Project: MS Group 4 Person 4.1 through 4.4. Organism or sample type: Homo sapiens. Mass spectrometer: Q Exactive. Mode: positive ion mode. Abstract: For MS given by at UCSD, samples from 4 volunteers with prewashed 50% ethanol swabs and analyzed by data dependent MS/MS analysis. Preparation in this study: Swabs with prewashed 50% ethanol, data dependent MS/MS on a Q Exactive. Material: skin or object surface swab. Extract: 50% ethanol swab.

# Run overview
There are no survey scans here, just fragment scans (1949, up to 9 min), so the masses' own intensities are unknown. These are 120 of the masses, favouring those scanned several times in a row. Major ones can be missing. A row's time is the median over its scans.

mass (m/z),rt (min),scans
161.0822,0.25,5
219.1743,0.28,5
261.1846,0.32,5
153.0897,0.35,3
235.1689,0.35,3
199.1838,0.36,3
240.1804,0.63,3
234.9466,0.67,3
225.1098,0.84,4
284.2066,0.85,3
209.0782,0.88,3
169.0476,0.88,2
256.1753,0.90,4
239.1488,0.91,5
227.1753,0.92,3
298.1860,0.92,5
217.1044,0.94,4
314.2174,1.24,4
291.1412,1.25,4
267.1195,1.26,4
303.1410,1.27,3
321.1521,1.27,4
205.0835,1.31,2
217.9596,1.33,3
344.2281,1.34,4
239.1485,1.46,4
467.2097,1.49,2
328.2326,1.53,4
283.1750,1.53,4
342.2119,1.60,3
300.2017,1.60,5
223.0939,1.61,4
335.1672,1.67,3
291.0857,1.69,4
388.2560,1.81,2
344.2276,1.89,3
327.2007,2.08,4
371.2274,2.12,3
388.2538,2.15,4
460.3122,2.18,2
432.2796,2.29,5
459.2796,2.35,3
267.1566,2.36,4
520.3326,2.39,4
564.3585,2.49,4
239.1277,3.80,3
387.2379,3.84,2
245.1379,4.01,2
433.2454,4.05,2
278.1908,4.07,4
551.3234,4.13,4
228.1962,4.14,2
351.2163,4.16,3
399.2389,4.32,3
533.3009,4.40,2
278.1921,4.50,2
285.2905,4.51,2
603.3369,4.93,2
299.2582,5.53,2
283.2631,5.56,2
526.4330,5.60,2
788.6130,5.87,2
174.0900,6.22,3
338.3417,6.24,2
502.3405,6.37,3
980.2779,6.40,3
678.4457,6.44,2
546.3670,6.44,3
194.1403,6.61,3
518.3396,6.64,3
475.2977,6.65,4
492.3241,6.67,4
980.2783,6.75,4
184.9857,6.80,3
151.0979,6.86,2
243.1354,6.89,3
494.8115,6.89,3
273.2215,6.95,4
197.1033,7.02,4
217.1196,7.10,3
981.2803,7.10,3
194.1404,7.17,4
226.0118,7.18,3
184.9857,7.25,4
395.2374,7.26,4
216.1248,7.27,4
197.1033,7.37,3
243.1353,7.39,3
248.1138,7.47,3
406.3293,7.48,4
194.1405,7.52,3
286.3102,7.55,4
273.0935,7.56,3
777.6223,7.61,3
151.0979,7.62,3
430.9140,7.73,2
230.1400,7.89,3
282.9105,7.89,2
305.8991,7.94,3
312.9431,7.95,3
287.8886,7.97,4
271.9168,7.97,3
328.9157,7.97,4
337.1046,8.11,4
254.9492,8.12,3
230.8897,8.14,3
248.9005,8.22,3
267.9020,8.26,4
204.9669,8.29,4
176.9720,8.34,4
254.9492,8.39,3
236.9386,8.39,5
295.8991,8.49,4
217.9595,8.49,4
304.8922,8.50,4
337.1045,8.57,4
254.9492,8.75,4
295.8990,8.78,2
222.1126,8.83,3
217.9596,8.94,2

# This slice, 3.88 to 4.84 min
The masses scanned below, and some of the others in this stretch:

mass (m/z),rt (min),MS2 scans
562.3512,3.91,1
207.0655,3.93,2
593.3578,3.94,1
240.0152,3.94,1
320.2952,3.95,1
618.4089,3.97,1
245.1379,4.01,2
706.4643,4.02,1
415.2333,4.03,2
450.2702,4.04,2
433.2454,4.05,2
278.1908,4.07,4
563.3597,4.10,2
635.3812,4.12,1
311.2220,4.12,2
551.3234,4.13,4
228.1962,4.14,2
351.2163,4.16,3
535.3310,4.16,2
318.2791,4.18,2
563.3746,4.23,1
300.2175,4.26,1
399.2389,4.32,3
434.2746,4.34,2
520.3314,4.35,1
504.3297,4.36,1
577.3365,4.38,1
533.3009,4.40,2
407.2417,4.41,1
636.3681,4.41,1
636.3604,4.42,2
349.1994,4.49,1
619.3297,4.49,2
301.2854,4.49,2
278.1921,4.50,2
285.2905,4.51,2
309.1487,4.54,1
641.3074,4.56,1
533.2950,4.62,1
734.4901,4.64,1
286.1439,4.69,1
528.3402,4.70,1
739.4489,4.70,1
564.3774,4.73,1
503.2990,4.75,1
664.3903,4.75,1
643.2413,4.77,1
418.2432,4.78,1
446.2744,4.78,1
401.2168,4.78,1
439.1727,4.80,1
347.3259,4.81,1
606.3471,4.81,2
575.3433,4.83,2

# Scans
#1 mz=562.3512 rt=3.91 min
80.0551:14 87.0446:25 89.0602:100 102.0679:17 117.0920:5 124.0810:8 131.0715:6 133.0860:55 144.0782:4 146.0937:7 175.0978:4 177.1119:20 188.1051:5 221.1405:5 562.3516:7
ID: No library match. No formula scored well. By mass alone: 131.0715 C6H11O3+, 89.0602 C4H9O2+, 87.0446 C4H7O2+. Possible markers: 89.0602 (polyethylene glycol unit).

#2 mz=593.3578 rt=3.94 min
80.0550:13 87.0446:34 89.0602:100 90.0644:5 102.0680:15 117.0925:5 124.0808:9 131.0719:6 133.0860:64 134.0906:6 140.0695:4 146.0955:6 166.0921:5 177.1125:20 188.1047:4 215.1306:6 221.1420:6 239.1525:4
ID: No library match. No formula scored well. By mass alone: 89.0602 C4H9O2+, 87.0446 C4H7O2+. Possible markers: 89.0602 (polyethylene glycol unit).

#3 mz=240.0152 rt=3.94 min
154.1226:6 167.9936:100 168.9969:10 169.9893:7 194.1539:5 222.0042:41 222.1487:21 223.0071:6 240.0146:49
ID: Ion C10H10NO2S2+, likely [M+H]+ of C10H9NO2S2; structure open. (p = 0.79).
Assigned peaks:
167.9936 = C7H6NS2+
222.0042 = C10H8NOS2+
240.0146 = C10H10NO2S2+ precursor
Chance of each structure for C10H9NO2S2 [M+H]+:
3-(1,3-benzothiazol-2-ylsulfanyl)propanoic acid, O=C(O)CCSc1nc2ccccc2s1 46%
2-(1,3-benzothiazol-2-ylsulfanyl)propanoic acid, CC(Sc1nc2ccccc2s1)C(=O)O 4%
not listed 50%

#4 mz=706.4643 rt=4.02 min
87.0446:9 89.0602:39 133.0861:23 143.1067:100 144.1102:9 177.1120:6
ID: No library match. No formula scored well. By mass alone: 89.0602 C4H9O2+, 87.0446 C4H7O2+. Possible markers: 89.0602 (polyethylene glycol unit).

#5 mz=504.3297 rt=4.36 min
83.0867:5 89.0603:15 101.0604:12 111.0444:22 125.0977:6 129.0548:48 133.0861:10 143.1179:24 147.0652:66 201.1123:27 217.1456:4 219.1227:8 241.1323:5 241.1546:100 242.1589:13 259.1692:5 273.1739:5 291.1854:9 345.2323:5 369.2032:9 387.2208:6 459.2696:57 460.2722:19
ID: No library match. No formula scored well. By mass alone: 101.0604 C5H9O2+, 89.0603 C4H9O2+, 83.0867 C6H11+.

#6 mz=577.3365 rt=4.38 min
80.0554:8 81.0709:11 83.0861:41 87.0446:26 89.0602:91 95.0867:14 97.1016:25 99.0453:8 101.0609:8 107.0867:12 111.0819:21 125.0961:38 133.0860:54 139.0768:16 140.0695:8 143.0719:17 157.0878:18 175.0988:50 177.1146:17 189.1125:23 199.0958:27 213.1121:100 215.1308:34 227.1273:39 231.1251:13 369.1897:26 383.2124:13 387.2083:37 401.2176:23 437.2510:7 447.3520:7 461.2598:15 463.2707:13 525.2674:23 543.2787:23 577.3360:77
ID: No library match. No formula scored well. By mass alone: 107.0867 C8H11+, 101.0609 C5H9O2+, 99.0453 C5H7O2+, 97.1016 C7H13+, 95.0867 C7H11+, 89.0602 C4H9O2+, 87.0446 C4H7O2+, 83.0861 C6H11+, 81.0709 C6H9+. Possible markers: 89.0602 (polyethylene glycol unit).

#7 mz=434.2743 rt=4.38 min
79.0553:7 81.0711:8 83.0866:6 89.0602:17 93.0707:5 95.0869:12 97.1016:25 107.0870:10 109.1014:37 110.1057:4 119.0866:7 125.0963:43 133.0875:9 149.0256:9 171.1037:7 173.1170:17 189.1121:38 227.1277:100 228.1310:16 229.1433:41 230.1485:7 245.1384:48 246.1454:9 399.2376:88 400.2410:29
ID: Ion C21H40NO8+, likely [M+NH4]+ of C21H36O8; structure open. (p = 0.98).
Assigned peaks:
79.0553 = C6H7+
83.0866 = C6H11+
89.0602 = C4H9O2+
93.0707 = C7H9+
97.1016 = C7H13+
109.1014 = C8H13+
119.0866 = C9H11+
125.0963 = C8H13O+
173.1170 = C9H17O3+
189.1121 = C9H17O4+
227.1277 = C12H19O4+
229.1433 = C12H21O4+
245.1384 = C12H21O5+
399.2376 = C21H35O7+

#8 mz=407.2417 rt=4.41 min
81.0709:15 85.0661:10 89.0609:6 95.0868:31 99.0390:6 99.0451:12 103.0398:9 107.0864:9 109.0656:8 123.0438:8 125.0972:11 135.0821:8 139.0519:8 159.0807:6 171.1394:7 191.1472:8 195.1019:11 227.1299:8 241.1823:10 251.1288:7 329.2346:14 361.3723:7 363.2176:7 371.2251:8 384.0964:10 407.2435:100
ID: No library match. No formula scored well. By mass alone: 171.1394 C10H19O2+, 125.0972 C8H13O+, 109.0656 C7H9O+, 107.0864 C8H11+, 103.0398 C4H7O3+, 99.0451 C5H7O2+, 89.0609 C4H9O2+, 81.0709 C6H9+. Possible markers: 89.0609 (polyethylene glycol unit).

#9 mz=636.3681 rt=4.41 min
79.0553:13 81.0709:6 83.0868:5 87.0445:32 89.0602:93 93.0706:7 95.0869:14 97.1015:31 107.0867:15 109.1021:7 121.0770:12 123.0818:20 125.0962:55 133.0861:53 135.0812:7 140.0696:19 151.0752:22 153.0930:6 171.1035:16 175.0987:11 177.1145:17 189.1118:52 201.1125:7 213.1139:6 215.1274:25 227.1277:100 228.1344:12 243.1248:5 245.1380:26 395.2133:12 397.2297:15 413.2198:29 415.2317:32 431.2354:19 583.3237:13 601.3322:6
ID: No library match. No formula scored well. By mass alone: 135.0812 C9H11O+, 109.1021 C8H13+, 107.0867 C8H11+, 97.1015 C7H13+, 93.0706 C7H9+, 89.0602 C4H9O2+, 87.0445 C4H7O2+, 81.0709 C6H9+, 79.0553 C6H7+. Possible markers: 89.0602 (polyethylene glycol unit).

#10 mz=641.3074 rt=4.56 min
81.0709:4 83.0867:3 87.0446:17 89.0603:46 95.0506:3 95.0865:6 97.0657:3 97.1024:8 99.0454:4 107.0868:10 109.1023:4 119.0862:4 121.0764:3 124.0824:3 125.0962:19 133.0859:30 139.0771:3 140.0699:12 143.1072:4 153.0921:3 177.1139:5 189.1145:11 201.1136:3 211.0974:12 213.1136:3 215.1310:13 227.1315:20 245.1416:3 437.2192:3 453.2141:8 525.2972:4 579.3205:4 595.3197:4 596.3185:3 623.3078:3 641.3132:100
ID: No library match. No formula scored well. By mass alone: 153.0921 C9H13O2+, 143.1072 C8H15O2+, 121.0764 C7H9N2+, 119.0862 C9H11+, 109.1023 C8H13+, 97.1024 C7H13+, 97.0657 C6H9O+, 95.0865 C7H11+, 89.0603 C4H9O2+, 87.0446 C4H7O2+, 81.0709 C6H9+. Possible markers: 89.0603 (polyethylene glycol unit).

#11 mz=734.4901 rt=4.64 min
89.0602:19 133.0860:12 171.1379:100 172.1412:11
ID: Likely CCCCCCCC(=O)OCCOCCOCCOCCOCCOCCOCCOCCOCCOCCOCCOCCOCCO (C34H68O15, [M+NH4]+). (p = 0.74).
Assigned peaks:
89.0602 = C4H9O2+ from *CCOCCO
171.1379 = C10H19O2+ from *CCOC(=O)CCCCCCC
Chance of each structure for C34H68O15 [M+NH4]+:
CCCCCCCC(=O)OCCOCCOCCOCCOCCOCCOCCOCCOCCOCCOCCOCCOCCO 74%
CCCCC(CC)C(=O)OCCOCCOCCOCCOCCOCCOCCOCCOCCOCCOCCOCCOCCO 4%
not listed 22%

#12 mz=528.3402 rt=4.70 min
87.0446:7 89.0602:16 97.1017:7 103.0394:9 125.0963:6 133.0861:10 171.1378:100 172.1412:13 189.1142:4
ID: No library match. Formula candidates: C24H50NO11+, score 0.18. By mass alone: 103.0394 C4H7O3+, 97.1017 C7H13+, 89.0602 C4H9O2+, 87.0446 C4H7O2+. Possible markers: 89.0602 (polyethylene glycol unit).

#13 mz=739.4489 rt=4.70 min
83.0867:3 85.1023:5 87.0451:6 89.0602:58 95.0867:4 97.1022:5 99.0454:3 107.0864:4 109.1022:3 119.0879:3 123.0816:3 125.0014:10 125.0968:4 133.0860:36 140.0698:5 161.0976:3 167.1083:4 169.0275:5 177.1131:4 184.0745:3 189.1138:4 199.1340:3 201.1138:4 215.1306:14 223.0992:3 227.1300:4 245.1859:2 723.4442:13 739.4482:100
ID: Elutes with scan 11, and the two masses fit one molecule, C34H68O15, as [M+NH4]+ there and [M+Na]+ here. The ion is then C34H68NaO15+.
Assigned peaks:
83.0867 = C6H11+
85.1023 = C6H13+
87.0451 = C4H7O2+
89.0602 = C4H9O2+
95.0867 = C7H11+
97.1022 = C7H13+
107.0864 = C8H11+
109.1022 = C8H13+
123.0816 = C8H11O+
125.0968 = C8H13O+
177.1131 = C8H17O4+
199.1340 = C11H19O3+
201.1138 = C10H17O4+
739.4482 = C34H68NaO15+ precursor

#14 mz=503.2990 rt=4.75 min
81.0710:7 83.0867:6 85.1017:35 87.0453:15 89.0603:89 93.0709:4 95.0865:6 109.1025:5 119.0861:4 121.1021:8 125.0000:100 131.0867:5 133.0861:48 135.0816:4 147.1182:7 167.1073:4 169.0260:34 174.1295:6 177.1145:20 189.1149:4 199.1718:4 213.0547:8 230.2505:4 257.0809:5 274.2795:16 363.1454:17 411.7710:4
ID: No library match. No formula scored well. By mass alone: 121.1021 C9H13+, 95.0865 C7H11+, 89.0603 C4H9O2+, 85.1017 C6H13+, 83.0867 C6H11+, 81.0710 C6H9+. Possible markers: 89.0603 (polyethylene glycol unit).

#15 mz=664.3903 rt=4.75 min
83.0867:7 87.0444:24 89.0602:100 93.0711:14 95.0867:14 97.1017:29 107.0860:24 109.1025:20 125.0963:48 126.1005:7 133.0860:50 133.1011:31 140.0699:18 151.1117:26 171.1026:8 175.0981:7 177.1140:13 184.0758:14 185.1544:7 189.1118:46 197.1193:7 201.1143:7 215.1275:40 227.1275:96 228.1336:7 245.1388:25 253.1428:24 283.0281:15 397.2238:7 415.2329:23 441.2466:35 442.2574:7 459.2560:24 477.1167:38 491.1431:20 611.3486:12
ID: Ion C32H58NO13+, likely [M+NH4]+ of C32H54O13; structure open. (p = 0.75).
Assigned peaks:
83.0867 = C6H11+
87.0444 = C4H7O2+
89.0602 = C4H9O2+
95.0867 = C7H11+
97.1017 = C7H13+
107.0860 = C8H11+
125.0963 = C8H13O+
151.1117 = C10H15O+
171.1026 = C9H15O3+
184.0758 = C12H10NO+
185.1544 = C11H21O2+
189.1118 = C9H17O4+
215.1275 = C11H19O4+
227.1275 = C12H19O4+
245.1388 = C12H21O5+
253.1428 = C14H21O4+
397.2238 = C21H33O7+
415.2329 = C21H35O8+

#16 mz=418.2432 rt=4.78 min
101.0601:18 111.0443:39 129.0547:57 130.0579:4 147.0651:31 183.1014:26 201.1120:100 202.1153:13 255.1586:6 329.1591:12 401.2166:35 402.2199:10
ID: Composition C20H36NO8+; not identified further. (p = 1.00).
Assigned peaks:
101.0601 = C5H9O2+
111.0443 = C6H7O2+
129.0547 = C6H9O3+
147.0651 = C6H11O4+
183.1014 = C10H15O3+
201.1120 = C10H17O4+
255.1586 = C14H23O4+
329.1591 = C16H25O7+
401.2166 = C20H33O8+

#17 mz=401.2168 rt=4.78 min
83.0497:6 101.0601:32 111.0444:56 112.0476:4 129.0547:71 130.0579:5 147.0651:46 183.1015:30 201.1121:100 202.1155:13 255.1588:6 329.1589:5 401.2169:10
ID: Composition C20H33O8+; not identified further. (p = 1.00). Class: Carboxylic acids and derivatives.
Assigned peaks:
83.0497 = C5H7O+
101.0601 = C5H9O2+
111.0444 = C6H7O2+
129.0547 = C6H9O3+
147.0651 = C6H11O4+
183.1015 = C10H15O3+
201.1121 = C10H17O4+
255.1588 = C14H23O4+
329.1589 = C16H25O7+
401.2169 = C20H33O8+ precursor

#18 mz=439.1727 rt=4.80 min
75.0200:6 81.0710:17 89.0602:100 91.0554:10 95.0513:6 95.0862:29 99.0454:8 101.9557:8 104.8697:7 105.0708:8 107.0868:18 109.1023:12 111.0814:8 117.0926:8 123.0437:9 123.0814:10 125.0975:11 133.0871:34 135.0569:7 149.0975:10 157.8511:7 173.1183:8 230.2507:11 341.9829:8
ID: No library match. Formula candidates: C25H27O7+, score 0.11. By mass alone: 173.1183 C9H17O3+, 123.0814 C8H11O+, 111.0814 C7H11O+, 109.1023 C8H13+, 107.0868 C8H11+, 105.0708 C8H9+, 95.0862 C7H11+, 91.0554 C7H7+, 89.0602 C4H9O2+, 81.0710 C6H9+. Possible markers: 89.0602 (polyethylene glycol unit).

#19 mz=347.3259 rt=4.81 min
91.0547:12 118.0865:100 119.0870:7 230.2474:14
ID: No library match. Formula candidates: C19H43N2O3+, score 0.63. Under C19H43N2O3+: assigned product ions: 230.2474 C14H32NO+, 118.0865 C5H12NO2+, 91.0547 C7H7+.

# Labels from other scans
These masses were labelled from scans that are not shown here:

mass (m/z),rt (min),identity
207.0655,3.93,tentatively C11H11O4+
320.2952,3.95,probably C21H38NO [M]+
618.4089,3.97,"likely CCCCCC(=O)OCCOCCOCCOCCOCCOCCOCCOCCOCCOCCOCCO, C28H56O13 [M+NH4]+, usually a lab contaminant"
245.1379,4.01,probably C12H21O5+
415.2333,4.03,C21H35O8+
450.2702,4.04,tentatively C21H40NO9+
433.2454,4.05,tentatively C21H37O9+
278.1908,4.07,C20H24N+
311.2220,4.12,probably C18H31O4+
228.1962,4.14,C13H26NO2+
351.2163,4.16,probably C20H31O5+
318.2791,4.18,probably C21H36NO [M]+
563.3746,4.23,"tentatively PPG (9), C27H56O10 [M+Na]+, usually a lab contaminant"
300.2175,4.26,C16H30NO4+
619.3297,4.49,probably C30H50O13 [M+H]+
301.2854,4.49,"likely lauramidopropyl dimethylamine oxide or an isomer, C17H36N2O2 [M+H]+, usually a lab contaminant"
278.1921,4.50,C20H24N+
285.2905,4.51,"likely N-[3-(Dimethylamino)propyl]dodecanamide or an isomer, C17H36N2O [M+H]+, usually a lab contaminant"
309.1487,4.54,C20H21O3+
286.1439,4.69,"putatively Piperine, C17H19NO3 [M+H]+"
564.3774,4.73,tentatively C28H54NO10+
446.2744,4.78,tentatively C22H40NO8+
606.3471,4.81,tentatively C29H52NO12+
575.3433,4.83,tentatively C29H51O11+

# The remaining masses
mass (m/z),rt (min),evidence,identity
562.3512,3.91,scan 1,unknown
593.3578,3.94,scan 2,unknown
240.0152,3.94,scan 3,probably C10H9NO2S2 [M+H]+
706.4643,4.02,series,"probably a PEG-type polymer or detergent, one of a series 44.026 Da apart in neutral mass"
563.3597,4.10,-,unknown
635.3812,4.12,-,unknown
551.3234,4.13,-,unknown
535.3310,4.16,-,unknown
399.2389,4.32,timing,probably [M+H-H2O]+ of the molecule that gives 434.2746 (C21H36O8)
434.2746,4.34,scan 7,probably C21H36O8 [M+NH4]+
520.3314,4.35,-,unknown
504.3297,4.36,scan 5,unknown
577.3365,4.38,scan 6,unknown
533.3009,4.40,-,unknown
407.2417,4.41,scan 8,unknown
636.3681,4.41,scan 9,unknown
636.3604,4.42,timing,probably [M+NH4]+ of the molecule that gives 619.3297 (C30H50O13)
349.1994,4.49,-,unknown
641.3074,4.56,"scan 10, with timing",probably [M+Na]+ of the molecule that gives 619.3297 (C30H50O13)
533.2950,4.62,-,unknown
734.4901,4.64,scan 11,"likely CCCCCCCC(=O)OCCOCCOCCOCCOCCOCCOCCOCCOCCOCCOCCOCCOCCO, C34H68O15 [M+NH4]+, usually a lab contaminant"
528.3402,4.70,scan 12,unknown
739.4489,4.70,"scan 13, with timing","probably [M+Na]+ of the molecule that gives 734.4901 (C34H68O15), usually a lab contaminant"
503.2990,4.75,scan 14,unknown
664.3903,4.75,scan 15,probably C32H54O13 [M+NH4]+
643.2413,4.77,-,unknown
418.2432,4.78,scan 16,C20H36NO8+
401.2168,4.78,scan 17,C20H33O8+
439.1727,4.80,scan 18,unknown
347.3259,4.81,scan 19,unknown

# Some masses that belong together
- At 4.34 min, 2 masses probably come from one molecule, C21H36O8: 434.2746 [M+NH4]+ and 399.2389 [M+H-H2O]+.
- At 4.49 min, 3 masses probably come from one molecule, C30H50O13: 619.3297 [M+H]+, 641.3074 [M+Na]+ and 636.3604 [M+NH4]+.
- At 4.64 min, 2 masses probably come from one molecule, likely CCCCCCCC(=O)OCCOCCOCCOCCOCCOCCOCCOCCOCCOCCOCCOCCOCCO (C34H68O15), usually a lab contaminant: 734.4901 [M+NH4]+ and 739.4489 [M+Na]+.